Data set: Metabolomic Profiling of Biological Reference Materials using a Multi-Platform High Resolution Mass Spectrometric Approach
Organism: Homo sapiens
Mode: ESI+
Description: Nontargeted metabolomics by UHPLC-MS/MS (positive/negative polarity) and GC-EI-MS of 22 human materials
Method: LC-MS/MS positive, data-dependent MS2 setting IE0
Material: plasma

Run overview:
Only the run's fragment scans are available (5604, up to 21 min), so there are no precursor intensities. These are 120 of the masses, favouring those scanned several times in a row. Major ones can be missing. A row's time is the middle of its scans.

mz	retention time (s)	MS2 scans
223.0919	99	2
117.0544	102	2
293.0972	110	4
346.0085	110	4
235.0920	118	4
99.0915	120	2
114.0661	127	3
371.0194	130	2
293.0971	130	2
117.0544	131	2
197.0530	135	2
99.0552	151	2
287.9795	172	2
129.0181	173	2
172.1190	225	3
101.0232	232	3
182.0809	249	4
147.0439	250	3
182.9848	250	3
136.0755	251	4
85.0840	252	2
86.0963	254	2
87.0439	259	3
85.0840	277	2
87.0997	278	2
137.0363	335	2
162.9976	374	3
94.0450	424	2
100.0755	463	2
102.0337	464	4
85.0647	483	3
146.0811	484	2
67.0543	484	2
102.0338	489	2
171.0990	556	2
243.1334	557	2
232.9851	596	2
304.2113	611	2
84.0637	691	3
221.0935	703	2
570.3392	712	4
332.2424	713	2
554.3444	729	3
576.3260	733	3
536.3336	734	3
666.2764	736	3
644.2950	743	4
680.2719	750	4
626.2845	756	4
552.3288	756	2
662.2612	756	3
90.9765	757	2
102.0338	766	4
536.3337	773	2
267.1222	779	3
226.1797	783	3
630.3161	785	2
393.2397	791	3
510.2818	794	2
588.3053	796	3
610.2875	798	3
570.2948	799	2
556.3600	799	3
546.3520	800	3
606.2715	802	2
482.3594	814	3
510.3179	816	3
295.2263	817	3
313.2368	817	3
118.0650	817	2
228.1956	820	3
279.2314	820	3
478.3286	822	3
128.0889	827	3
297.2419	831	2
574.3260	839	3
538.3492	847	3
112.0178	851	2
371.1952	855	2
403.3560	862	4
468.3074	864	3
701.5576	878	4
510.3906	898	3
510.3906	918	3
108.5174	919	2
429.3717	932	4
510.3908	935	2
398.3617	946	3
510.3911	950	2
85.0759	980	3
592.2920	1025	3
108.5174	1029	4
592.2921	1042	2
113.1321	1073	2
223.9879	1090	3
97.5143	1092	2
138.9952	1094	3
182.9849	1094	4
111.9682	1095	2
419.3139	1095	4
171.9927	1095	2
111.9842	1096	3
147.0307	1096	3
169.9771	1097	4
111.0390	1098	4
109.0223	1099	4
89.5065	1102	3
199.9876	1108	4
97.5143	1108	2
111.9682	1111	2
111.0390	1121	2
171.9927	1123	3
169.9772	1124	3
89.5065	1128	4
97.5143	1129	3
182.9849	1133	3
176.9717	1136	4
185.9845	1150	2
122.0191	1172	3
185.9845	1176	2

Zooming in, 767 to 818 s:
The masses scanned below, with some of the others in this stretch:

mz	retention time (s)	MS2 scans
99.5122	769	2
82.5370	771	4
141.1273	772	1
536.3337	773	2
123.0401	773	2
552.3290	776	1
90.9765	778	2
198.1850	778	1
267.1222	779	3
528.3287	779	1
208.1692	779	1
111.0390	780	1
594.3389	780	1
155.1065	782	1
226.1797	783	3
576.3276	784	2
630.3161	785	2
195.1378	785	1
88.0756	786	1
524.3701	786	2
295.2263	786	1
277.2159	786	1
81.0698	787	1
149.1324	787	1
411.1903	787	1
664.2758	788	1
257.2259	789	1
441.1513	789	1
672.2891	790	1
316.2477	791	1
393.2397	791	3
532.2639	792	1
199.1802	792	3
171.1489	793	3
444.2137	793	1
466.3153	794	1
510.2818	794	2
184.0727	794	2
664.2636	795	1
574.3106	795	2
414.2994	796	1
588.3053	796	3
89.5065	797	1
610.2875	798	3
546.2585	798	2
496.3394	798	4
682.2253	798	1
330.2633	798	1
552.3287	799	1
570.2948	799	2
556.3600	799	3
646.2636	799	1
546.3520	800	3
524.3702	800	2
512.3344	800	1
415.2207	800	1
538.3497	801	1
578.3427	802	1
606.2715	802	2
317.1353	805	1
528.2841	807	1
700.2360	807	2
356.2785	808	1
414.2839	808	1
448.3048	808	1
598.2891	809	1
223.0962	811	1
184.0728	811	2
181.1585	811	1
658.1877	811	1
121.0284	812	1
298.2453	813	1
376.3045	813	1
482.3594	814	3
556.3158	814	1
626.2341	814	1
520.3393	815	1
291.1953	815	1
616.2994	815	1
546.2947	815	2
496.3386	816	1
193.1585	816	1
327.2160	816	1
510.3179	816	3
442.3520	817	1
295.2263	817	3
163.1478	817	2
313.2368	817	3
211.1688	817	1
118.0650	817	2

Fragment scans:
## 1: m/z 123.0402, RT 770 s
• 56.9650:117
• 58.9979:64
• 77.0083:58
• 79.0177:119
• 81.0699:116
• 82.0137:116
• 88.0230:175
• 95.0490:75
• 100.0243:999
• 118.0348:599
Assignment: Reads as magnesium adduct ion (MgC4H7N2O+).

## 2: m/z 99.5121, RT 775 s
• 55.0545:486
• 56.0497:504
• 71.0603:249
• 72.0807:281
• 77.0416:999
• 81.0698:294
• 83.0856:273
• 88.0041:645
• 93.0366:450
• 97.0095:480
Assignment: Not annotated.

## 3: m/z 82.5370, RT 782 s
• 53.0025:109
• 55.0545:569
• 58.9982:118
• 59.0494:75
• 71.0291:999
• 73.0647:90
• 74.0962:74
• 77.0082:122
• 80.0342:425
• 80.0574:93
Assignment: Unknown.

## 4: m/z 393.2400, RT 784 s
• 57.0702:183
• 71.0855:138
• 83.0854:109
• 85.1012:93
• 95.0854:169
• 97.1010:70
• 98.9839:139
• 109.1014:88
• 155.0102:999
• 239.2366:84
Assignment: The ion is C19H38O6P+. Class: Glycerophospholipids.
Assigned peaks:
  239.2366 = C16H31O+
  155.0102 = C3H8O5P+
  109.1014 = C8H13+
  98.9839 = H4O4P+
  97.1010 = C7H13+
  95.0854 = C7H11+
  85.1012 = C6H13+
  83.0854 = C6H11+
  71.0855 = C5H11+
  57.0702 = C4H9+

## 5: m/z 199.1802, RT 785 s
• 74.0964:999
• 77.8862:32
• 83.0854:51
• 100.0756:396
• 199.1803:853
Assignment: Likely formula C11H22N2O ([M+H]+, ion C11H23N2O+). Class: Organic carbonic acids and derivatives.
Structure candidates for C11H22N2O [M+H]+, most likely first:
  3-cyclohexyl-1,1-diethylurea, CCN(CC)C(=O)NC1CCCCC1, p=0.20
  not listed, p=0.80
Assigned peaks:
  199.1803 = C11H23N2O+ (precursor)
  100.0756 = C5H10NO+ loss of C6H13N
  83.0854 = C6H11+
  74.0964 = C4H12N+

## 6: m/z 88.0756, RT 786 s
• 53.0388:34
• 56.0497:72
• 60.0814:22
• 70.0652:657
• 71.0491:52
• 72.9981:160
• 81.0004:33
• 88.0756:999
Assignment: Likely formula C4H9NO ([M+H]+, ion C4H10NO+).
Structure candidates for C4H9NO [M+H]+, most likely first:
  3-iminobutan-2-ol, CC(=N)C(C)O, p=0.09
  4-iminobutan-2-ol, CC(O)CC=N, p=0.08
  4-iminobutan-1-ol, N=CCCCO, p=0.05
  not listed, p=0.78
Assigned peaks:
  88.0756 = C4H10NO+ (precursor)
  71.0491 = C4H7O+ loss of NH3
  70.0652 = C4H8N+ loss of H2O
  56.0497 = C3H6N+ loss of CH4O
  53.0388 = C4H5+ loss of H2O + NH3

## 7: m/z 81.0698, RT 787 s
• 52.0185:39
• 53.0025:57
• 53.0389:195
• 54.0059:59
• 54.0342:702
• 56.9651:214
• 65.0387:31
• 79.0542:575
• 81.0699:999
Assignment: The ion is C6H9+. Possibly formed in the source.

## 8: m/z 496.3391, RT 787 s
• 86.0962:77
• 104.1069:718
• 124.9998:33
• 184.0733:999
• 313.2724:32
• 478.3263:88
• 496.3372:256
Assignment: lysophosphatidylcholine; LPC 16:0; C24H50NO7P; [M+H]+.
Assigned peaks:
  496.3372 = C24H51NO7P+ (precursor)
  184.0733 = C5H15NO4P+
  104.1069 = C5H14NO+
  86.0962 = C5H12N+

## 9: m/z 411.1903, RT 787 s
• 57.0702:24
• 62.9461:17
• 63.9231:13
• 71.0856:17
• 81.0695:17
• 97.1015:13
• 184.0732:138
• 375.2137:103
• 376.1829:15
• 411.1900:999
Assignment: Mass differences fit HCl to 375.2137. Low-mass fragments fit 97.1015 C7H13+, 81.0695 C6H9+, 71.0856 C5H11+, 57.0702 C4H9+.

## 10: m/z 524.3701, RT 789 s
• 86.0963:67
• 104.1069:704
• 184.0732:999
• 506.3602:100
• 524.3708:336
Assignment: LPC 18:0, C26H54NO7P, [M+H]+; lysophosphatidylcholine by its class-specific fragments.
Assigned peaks:
  524.3708 = C26H55NO7P+ (precursor)
  506.3602 = C26H53NO6P+ loss of H2O
  184.0732 = C5H15NO4P+
  104.1069 = C5H14NO+
  86.0963 = C5H12N+

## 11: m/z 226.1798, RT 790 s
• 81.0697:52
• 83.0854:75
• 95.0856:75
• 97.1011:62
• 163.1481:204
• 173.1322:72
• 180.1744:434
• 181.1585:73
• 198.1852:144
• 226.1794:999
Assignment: The ion is C13H24NO2+.
Assigned peaks:
  226.1794 = C13H24NO2+ (precursor)
  198.1852 = C12H24NO+ loss of CO
  181.1585 = C12H21O+ loss of CH3NO
  180.1744 = C12H22N+ loss of CH2O2
  173.1322 = C13H17+ loss of 2 H2O + NH3
  163.1481 = C12H19+ loss of CH5NO2
  97.1011 = C7H13+
  95.0856 = C7H11+
  83.0854 = C6H11+
  81.0697 = C6H9+

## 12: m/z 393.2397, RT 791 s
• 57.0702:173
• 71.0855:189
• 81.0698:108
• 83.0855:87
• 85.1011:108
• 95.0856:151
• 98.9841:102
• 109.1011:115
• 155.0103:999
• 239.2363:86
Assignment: The ion is C19H38O6P+. Class: Glycerophospholipids.
Assigned peaks:
  239.2363 = C16H31O+
  155.0103 = C3H8O5P+
  109.1011 = C8H13+
  98.9841 = H4O4P+
  95.0856 = C7H11+
  85.1011 = C6H13+
  83.0855 = C6H11+
  81.0698 = C6H9+
  71.0855 = C5H11+
  57.0702 = C4H9+

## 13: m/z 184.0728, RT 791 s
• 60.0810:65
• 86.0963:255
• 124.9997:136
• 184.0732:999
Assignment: The ion is C5H15NO4P+. Possibly formed in the source.
Assigned peaks:
  184.0732 = C5H15NO4P+ (precursor)
  124.9997 = C2H6O4P+ loss of C3H9N
  86.0963 = C5H12N+ loss of H3PO4
  60.0810 = C3H10N+

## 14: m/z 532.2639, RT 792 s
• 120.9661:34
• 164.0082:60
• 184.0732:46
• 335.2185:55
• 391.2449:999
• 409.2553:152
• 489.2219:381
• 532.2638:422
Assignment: Tentatively the lipid LPE 18:2;O2 (C23H44NO9P, [M+Na]+).
Assigned peaks:
  532.2638 = C23H44NNaO9P+ (precursor)
  489.2219 = C21H39NaO9P+ loss of C2H5N
  409.2553 = C21H38NaO6+
  391.2449 = C21H36NaO5+
  335.2185 = C18H32NaO4+
  164.0082 = C2H8NNaO4P+

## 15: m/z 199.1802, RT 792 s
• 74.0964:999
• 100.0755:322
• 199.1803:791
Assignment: Likely formula C11H22N2O ([M+H]+, ion C11H23N2O+). Class: Organic carbonic acids and derivatives.
Structure candidates for C11H22N2O [M+H]+, most likely first:
  3-cyclohexyl-1,1-diethylurea, CCN(CC)C(=O)NC1CCCCC1, p=0.47
  not listed, p=0.53
Assigned peaks:
  199.1803 = C11H23N2O+ (precursor)
  100.0755 = C5H10NO+ loss of C6H13N
  74.0964 = C4H12N+

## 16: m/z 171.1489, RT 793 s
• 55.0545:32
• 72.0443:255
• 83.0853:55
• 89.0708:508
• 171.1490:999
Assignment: Likely formula C9H18N2O ([M+H]+, ion C9H19N2O+).
Structure candidates for C9H18N2O [M+H]+, most likely first:
  3-Cyclohexyl-1,1-dimethylurea, CN(C)C(=O)NC1CCCCC1, p=0.28
  not listed, p=0.72
Assigned peaks:
  171.1490 = C9H19N2O+ (precursor)
  89.0708 = C3H9N2O+ loss of C6H10
  83.0853 = C6H11+ loss of C3H8N2O
  72.0443 = C3H6NO+ loss of C6H13N
  55.0545 = C4H7+

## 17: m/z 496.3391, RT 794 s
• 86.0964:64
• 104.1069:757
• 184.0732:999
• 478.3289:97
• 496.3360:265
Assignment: lysophosphatidylcholine; LPC 16:0; C24H50NO7P; [M+H]+.
Assigned peaks:
  496.3360 = C24H51NO7P+ (precursor)
  478.3289 = C24H49NO6P+ loss of H2O
  184.0732 = C5H15NO4P+
  104.1069 = C5H14NO+
  86.0964 = C5H12N+

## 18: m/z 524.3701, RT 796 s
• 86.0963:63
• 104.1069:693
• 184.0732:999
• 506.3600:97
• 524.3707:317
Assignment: Lipid: LPC 18:0 (C26H54NO7P, [M+H]+).
Assigned peaks:
  524.3707 = C26H55NO7P+ (precursor)
  506.3600 = C26H53NO6P+ loss of H2O
  184.0732 = C5H15NO4P+
  104.1069 = C5H14NO+
  86.0963 = C5H12N+

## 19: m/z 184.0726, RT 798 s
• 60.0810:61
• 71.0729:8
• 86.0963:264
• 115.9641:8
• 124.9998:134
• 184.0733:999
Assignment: The ion is C5H15NO4P+. Possibly formed in the source.
Assigned peaks:
  184.0733 = C5H15NO4P+ (precursor)
  124.9998 = C2H6O4P+ loss of C3H9N
  86.0963 = C5H12N+ loss of H3PO4
  60.0810 = C3H10N+

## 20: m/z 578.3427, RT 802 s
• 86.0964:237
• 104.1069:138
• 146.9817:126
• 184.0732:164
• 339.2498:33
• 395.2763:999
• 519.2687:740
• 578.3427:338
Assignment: Tentatively the lipid LPC 18:0;O2 (C26H54NO9P, [M+Na]+).
Assigned peaks:
  578.3427 = C26H54NNaO9P+ (precursor)
  519.2687 = C23H45NaO9P+ loss of C3H9N
  395.2763 = C21H40NaO5+
  146.9817 = C2H5NaO4P+
  104.1069 = C5H14NO+
  86.0964 = C5H12N+

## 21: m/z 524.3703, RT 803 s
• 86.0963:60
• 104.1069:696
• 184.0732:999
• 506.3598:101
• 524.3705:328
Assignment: Level 3: LPC 18:0 | C26H54NO7P | [M+H]+.
Assigned peaks:
  524.3705 = C26H55NO7P+ (precursor)
  506.3598 = C26H53NO6P+ loss of H2O
  184.0732 = C5H15NO4P+
  104.1069 = C5H14NO+
  86.0963 = C5H12N+

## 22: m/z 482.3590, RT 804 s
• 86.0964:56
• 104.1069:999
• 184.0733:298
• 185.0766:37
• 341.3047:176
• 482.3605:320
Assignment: [M+H]+ of LPC O-16:0, C24H52NO6P; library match, given at the level the spectrum supports. (ether lysophosphatidylcholine).
Assigned peaks:
  482.3605 = C24H53NO6P+ (precursor)
  184.0733 = C5H15NO4P+
  104.1069 = C5H14NO+
  86.0964 = C5H12N+

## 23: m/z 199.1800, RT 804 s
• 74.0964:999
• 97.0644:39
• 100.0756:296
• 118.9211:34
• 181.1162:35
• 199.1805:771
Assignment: Likely formula C11H22N2O ([M+H]+, ion C11H23N2O+). Class: Organic carbonic acids and derivatives.
Structure candidates for C11H22N2O [M+H]+, most likely first:
  3-cyclohexyl-1,1-diethylurea, CCN(CC)C(=O)NC1CCCCC1, p=0.42
  not listed, p=0.58
Assigned peaks:
  199.1805 = C11H23N2O+ (precursor)
  100.0756 = C5H10NO+ loss of C6H13N
  74.0964 = C4H12N+

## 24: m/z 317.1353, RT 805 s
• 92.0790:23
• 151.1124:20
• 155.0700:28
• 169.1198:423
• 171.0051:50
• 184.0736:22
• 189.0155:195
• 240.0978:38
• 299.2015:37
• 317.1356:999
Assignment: [M+Na]+ of C16H22O5; a weak lead is Mono(2-ethyl-5-hydroxyhexyl)phthalate, CCC(CCC(C)O)COC(=O)c1ccccc1C(=O)O or something close to it. Class: Benzene and substituted derivatives.
Structure candidates for C16H22O5 [M+Na]+, most likely first:
  Mono(2-ethyl-5-hydroxyhexyl)phthalate, CCC(CCC(C)O)COC(=O)c1ccccc1C(=O)O, p=0.39
  2-[2-(2-hydroxyethyl)hexoxycarbonyl]benzoic acid, CCCCC(CCO)COC(=O)c1ccccc1C(=O)O, p=0.04
  not listed, p=0.57
Assigned peaks:
  317.1356 = C16H22NaO5+ (precursor)
  189.0155 = C8H6NaO4+
  169.1198 = C8H18NaO2+
  155.0700 = C8H11O3+
  151.1124 = C10H15O+

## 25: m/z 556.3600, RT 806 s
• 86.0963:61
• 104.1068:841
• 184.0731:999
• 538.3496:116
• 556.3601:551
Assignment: Elutes with scan 20, and the two masses fit one molecule, C26H54NO9P, as [M+Na]+ there and [M+H]+ here. Tentatively the lipid LPC 18:0;O2 (C26H54NO9P, [M+H]+).
Assigned peaks:
  556.3601 = C26H55NO9P+ (precursor)
  538.3496 = C26H53NO8P+ loss of H2O
  184.0731 = C5H15NO4P+
  104.1068 = C5H14NO+
  86.0963 = C5H12N+

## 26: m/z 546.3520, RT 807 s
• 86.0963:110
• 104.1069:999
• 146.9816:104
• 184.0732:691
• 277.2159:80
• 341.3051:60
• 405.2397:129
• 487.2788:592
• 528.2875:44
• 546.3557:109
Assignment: [M+Na]+ of C26H54NO7P. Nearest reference: LPC 18:0; the fit is partial. Branching and the place of the chain on the backbone are not determined. (lysophosphatidylcholine).
Assigned peaks:
  546.3557 = C26H54NNaO7P+ (precursor)
  487.2788 = C23H45NaO7P+ loss of C3H9N
  341.3051 = C21H41O3+
  146.9816 = C2H5NaO4P+
  104.1069 = C5H14NO+

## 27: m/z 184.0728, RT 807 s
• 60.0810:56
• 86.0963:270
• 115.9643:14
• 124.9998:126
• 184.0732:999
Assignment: The ion is C5H15NO4P+. Class: Organonitrogen compounds. Possibly formed in the source.
Assigned peaks:
  184.0732 = C5H15NO4P+ (precursor)
  124.9998 = C2H6O4P+ loss of C3H9N
  86.0963 = C5H12N+ loss of H3PO4
  60.0810 = C3H10N+

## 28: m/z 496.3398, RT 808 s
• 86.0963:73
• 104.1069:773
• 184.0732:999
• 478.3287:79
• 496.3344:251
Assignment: Lipid: LPC 16:0 (C24H50NO7P, [M+H]+).
Assigned peaks:
  496.3344 = C24H51NO7P+ (precursor)
  478.3287 = C24H49NO6P+ loss of H2O
  184.0732 = C5H15NO4P+
  104.1069 = C5H14NO+
  86.0963 = C5H12N+

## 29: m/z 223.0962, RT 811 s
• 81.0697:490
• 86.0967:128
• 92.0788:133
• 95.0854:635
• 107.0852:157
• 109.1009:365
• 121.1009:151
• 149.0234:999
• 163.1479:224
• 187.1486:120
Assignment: Low-mass fragments fit 121.1009 C9H13+, 109.1009 C8H13+, 107.0852 C8H11+, 95.0854 C7H11+, 86.0967 C5H12N+, 81.0697 C6H9+.

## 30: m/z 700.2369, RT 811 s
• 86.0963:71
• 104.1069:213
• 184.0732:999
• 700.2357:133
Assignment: Low-mass fragments fit 104.1069 C5H14NO+, 86.0963 C5H12N+. Commonly read as 104.1069 (choline), though other structures fit.

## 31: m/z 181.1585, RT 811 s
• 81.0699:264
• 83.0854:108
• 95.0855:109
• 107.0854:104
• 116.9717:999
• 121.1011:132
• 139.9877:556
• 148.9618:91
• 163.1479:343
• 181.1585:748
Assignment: The ion is C12H21O+.

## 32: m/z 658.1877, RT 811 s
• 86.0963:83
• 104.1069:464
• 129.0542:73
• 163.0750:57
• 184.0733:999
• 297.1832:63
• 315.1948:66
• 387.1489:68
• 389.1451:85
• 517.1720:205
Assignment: Candidate ion formulas, none certain: C28H37NO15P+ 0.12. Low-mass fragments fit 129.0542 C6H9O3+, 104.1069 C5H14NO+, 86.0963 C5H12N+. Commonly read as 104.1069 (choline), though other structures fit.

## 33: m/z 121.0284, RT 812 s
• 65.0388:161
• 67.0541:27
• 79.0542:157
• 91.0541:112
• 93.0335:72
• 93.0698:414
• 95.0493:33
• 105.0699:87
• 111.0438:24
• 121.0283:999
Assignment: The ion is C7H5O2+.

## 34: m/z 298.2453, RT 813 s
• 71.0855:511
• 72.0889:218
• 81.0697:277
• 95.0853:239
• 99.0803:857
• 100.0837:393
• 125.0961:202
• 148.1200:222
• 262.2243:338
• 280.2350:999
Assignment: The ion is C18H33O3+. The selected precursor is its M+1 isotope peak.

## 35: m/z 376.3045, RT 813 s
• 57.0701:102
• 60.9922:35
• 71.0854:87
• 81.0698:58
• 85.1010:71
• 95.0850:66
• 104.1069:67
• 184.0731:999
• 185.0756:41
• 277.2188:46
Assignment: Low-mass fragments fit 104.1069 C5H14NO+, 95.0850 C7H11+, 85.1010 C6H13+, 81.0698 C6H9+, 71.0854 C5H11+, 57.0701 C4H9+.

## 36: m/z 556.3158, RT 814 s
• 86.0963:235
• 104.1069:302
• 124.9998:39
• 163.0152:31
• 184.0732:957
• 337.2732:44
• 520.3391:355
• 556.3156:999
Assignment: Mass differences fit HCl to 520.3391. Low-mass fragments fit 104.1069 C5H14NO+, 86.0963 C5H12N+. Commonly read as 104.1069 (choline), though other structures fit.

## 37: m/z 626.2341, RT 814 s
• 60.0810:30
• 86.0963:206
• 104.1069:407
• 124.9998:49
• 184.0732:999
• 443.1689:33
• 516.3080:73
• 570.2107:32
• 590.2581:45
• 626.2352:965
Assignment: Low-mass fragments fit 104.1069 C5H14NO+, 86.0963 C5H12N+. Commonly read as 104.1069 (choline), though other structures fit.

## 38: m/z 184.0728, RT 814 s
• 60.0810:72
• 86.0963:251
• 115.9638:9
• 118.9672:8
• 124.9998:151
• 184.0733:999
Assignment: The ion is C5H15NO4P+. Possibly formed in the source.
Assigned peaks:
  184.0733 = C5H15NO4P+ (precursor)
  124.9998 = C2H6O4P+ loss of C3H9N
  86.0963 = C5H12N+ loss of H3PO4
  60.0810 = C3H10N+

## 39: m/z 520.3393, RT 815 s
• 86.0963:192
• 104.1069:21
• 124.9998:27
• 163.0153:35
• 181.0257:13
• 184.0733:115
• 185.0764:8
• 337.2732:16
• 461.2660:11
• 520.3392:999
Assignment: Likely formula C26H50NO7P ([M+H]+, ion C26H51NO7P+). Class: Glycerophospholipids.
Assigned peaks:
  520.3392 = C26H51NO7P+ (precursor)
  461.2660 = C23H42O7P+ loss of C3H9N
  337.2732 = C21H37O3+
  184.0733 = C5H15NO4P+
  181.0257 = C5H10O5P+
  163.0153 = C5H8O4P+
  124.9998 = C2H6O4P+
  104.1069 = C5H14NO+
  86.0963 = C5H12N+

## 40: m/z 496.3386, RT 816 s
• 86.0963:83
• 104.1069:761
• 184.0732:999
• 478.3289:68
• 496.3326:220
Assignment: Level 3: LPC 16:0 | C24H50NO7P | [M+H]+. Branching and the place of the chain on the backbone are not determined.
Assigned peaks:
  478.3289 = C24H49NO6P+ loss of H2O
  184.0732 = C5H15NO4P+
  104.1069 = C5H14NO+
  86.0963 = C5H12N+

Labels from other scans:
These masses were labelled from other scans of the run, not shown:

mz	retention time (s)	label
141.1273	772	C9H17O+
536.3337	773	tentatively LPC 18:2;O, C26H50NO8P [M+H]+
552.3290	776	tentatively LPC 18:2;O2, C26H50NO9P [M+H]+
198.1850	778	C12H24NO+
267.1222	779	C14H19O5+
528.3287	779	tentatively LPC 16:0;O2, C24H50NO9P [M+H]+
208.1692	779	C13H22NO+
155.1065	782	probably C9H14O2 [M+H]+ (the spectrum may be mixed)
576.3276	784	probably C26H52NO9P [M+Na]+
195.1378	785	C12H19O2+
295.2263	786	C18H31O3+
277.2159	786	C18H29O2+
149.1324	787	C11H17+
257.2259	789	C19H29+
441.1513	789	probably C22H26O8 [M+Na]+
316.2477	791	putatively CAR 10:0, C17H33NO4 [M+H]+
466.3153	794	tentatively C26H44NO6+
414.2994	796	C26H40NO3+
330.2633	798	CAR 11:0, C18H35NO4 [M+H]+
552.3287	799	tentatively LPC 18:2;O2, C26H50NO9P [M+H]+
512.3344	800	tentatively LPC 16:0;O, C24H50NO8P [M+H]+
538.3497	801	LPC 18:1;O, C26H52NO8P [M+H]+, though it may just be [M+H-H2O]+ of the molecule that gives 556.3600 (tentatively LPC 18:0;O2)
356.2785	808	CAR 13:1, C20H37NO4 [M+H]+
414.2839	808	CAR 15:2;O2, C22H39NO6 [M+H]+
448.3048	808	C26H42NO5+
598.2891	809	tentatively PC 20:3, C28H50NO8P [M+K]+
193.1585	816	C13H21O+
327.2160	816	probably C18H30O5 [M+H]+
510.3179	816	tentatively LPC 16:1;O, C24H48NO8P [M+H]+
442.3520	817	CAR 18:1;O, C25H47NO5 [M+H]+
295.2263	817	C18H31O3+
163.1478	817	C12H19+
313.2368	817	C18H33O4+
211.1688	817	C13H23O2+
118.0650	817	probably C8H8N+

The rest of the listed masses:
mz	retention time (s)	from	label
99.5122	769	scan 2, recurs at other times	unknown (perhaps background, or a peak's tail)
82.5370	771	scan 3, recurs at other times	unknown (perhaps background, or a peak's tail)
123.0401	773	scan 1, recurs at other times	probably a magnesium adduct ion (perhaps background, or a peak's tail)
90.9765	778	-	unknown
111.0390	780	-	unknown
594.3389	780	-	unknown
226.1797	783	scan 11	C13H24NO2+
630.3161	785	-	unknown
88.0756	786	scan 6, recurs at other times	probably C4H9NO [M+H]+ (perhaps background, or a peak's tail)
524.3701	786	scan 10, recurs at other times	LPC 18:0, C26H54NO7P [M+H]+ (perhaps background, or a peak's tail)
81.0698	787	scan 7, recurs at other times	probably C6H9+ (perhaps background, or a peak's tail)
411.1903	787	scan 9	unknown
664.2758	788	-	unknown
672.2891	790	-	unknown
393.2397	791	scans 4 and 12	C19H38O6P+
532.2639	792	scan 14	tentatively LPE 18:2;O2, C23H44NO9P [M+Na]+
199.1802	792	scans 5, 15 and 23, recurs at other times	probably C11H22N2O [M+H]+ (perhaps background, or a peak's tail)
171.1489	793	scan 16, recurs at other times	probably C9H18N2O [M+H]+ (perhaps background, or a peak's tail)
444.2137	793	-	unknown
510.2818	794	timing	probably [M+H]+ of the molecule that gives 532.2639 (tentatively LPE 18:2;O2)
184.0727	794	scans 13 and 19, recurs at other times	C5H15NO4P+ (perhaps background, or a peak's tail)
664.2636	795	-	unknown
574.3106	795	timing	probably [M+Na]+ of the molecule that gives 552.3287 (tentatively LPC 18:2;O2)
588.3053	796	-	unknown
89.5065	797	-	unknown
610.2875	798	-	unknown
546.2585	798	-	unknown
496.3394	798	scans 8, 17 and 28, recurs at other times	LPC 16:0, C24H50NO7P [M+H]+ (perhaps background, or a peak's tail)
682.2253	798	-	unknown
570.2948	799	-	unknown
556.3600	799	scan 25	tentatively LPC 18:0;O2, C26H54NO9P [M+H]+
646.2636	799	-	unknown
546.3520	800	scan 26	tentatively LPC 18:0 or an isomer, C26H54NO7P [M+Na]+
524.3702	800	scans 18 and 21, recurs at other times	LPC 18:0, C26H54NO7P [M+H]+ (perhaps background, or a peak's tail)
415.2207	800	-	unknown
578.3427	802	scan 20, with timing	probably [M+Na]+ of the molecule that gives 556.3600 (tentatively LPC 18:0;O2)
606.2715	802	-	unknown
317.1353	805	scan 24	tentatively Mono(2-ethyl-5-hydroxyhexyl)phthalate or an isomer, C16H22O5 [M+Na]+, usually a lab contaminant
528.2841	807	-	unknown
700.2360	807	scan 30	unknown
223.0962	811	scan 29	unknown
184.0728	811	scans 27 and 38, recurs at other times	C5H15NO4P+ (perhaps background, or a peak's tail)
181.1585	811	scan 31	probably C12H21O+
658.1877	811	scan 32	unknown
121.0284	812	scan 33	probably C7H5O2+
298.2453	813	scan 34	perhaps an isotope peak of C18H33O3+
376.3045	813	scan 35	unknown
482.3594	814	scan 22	putatively LPC O-16:0, C24H52NO6P [M+H]+
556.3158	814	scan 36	unknown
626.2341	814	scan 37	unknown
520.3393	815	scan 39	probably C26H50NO7P [M+H]+
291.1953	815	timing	probably [M+H-2H2O]+ of the molecule that gives 327.2160 (C18H30O5)
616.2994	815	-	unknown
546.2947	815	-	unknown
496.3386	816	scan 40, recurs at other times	LPC 16:0, C24H50NO7P [M+H]+ (perhaps background, or a peak's tail)

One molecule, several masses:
- At 792 s, 2 masses probably come from one molecule, tentatively LPE 18:2;O2 (C23H44NO9P): 532.2639 [M+Na]+ and 510.2818 [M+H]+.
- At 799 s, 2 masses probably come from one molecule, tentatively LPC 18:2;O2 (C26H50NO9P): 552.3287 [M+H]+ and 574.3106 [M+Na]+.
- At 799 s, 2 masses probably come from one molecule, tentatively LPC 18:0;O2 (C26H54NO9P): 556.3600 [M+H]+ and 578.3427 [M+Na]+.
- At 816 s, 2 masses probably come from one molecule, C18H30O5: 327.2160 [M+H]+ and 291.1953 [M+H-2H2O]+.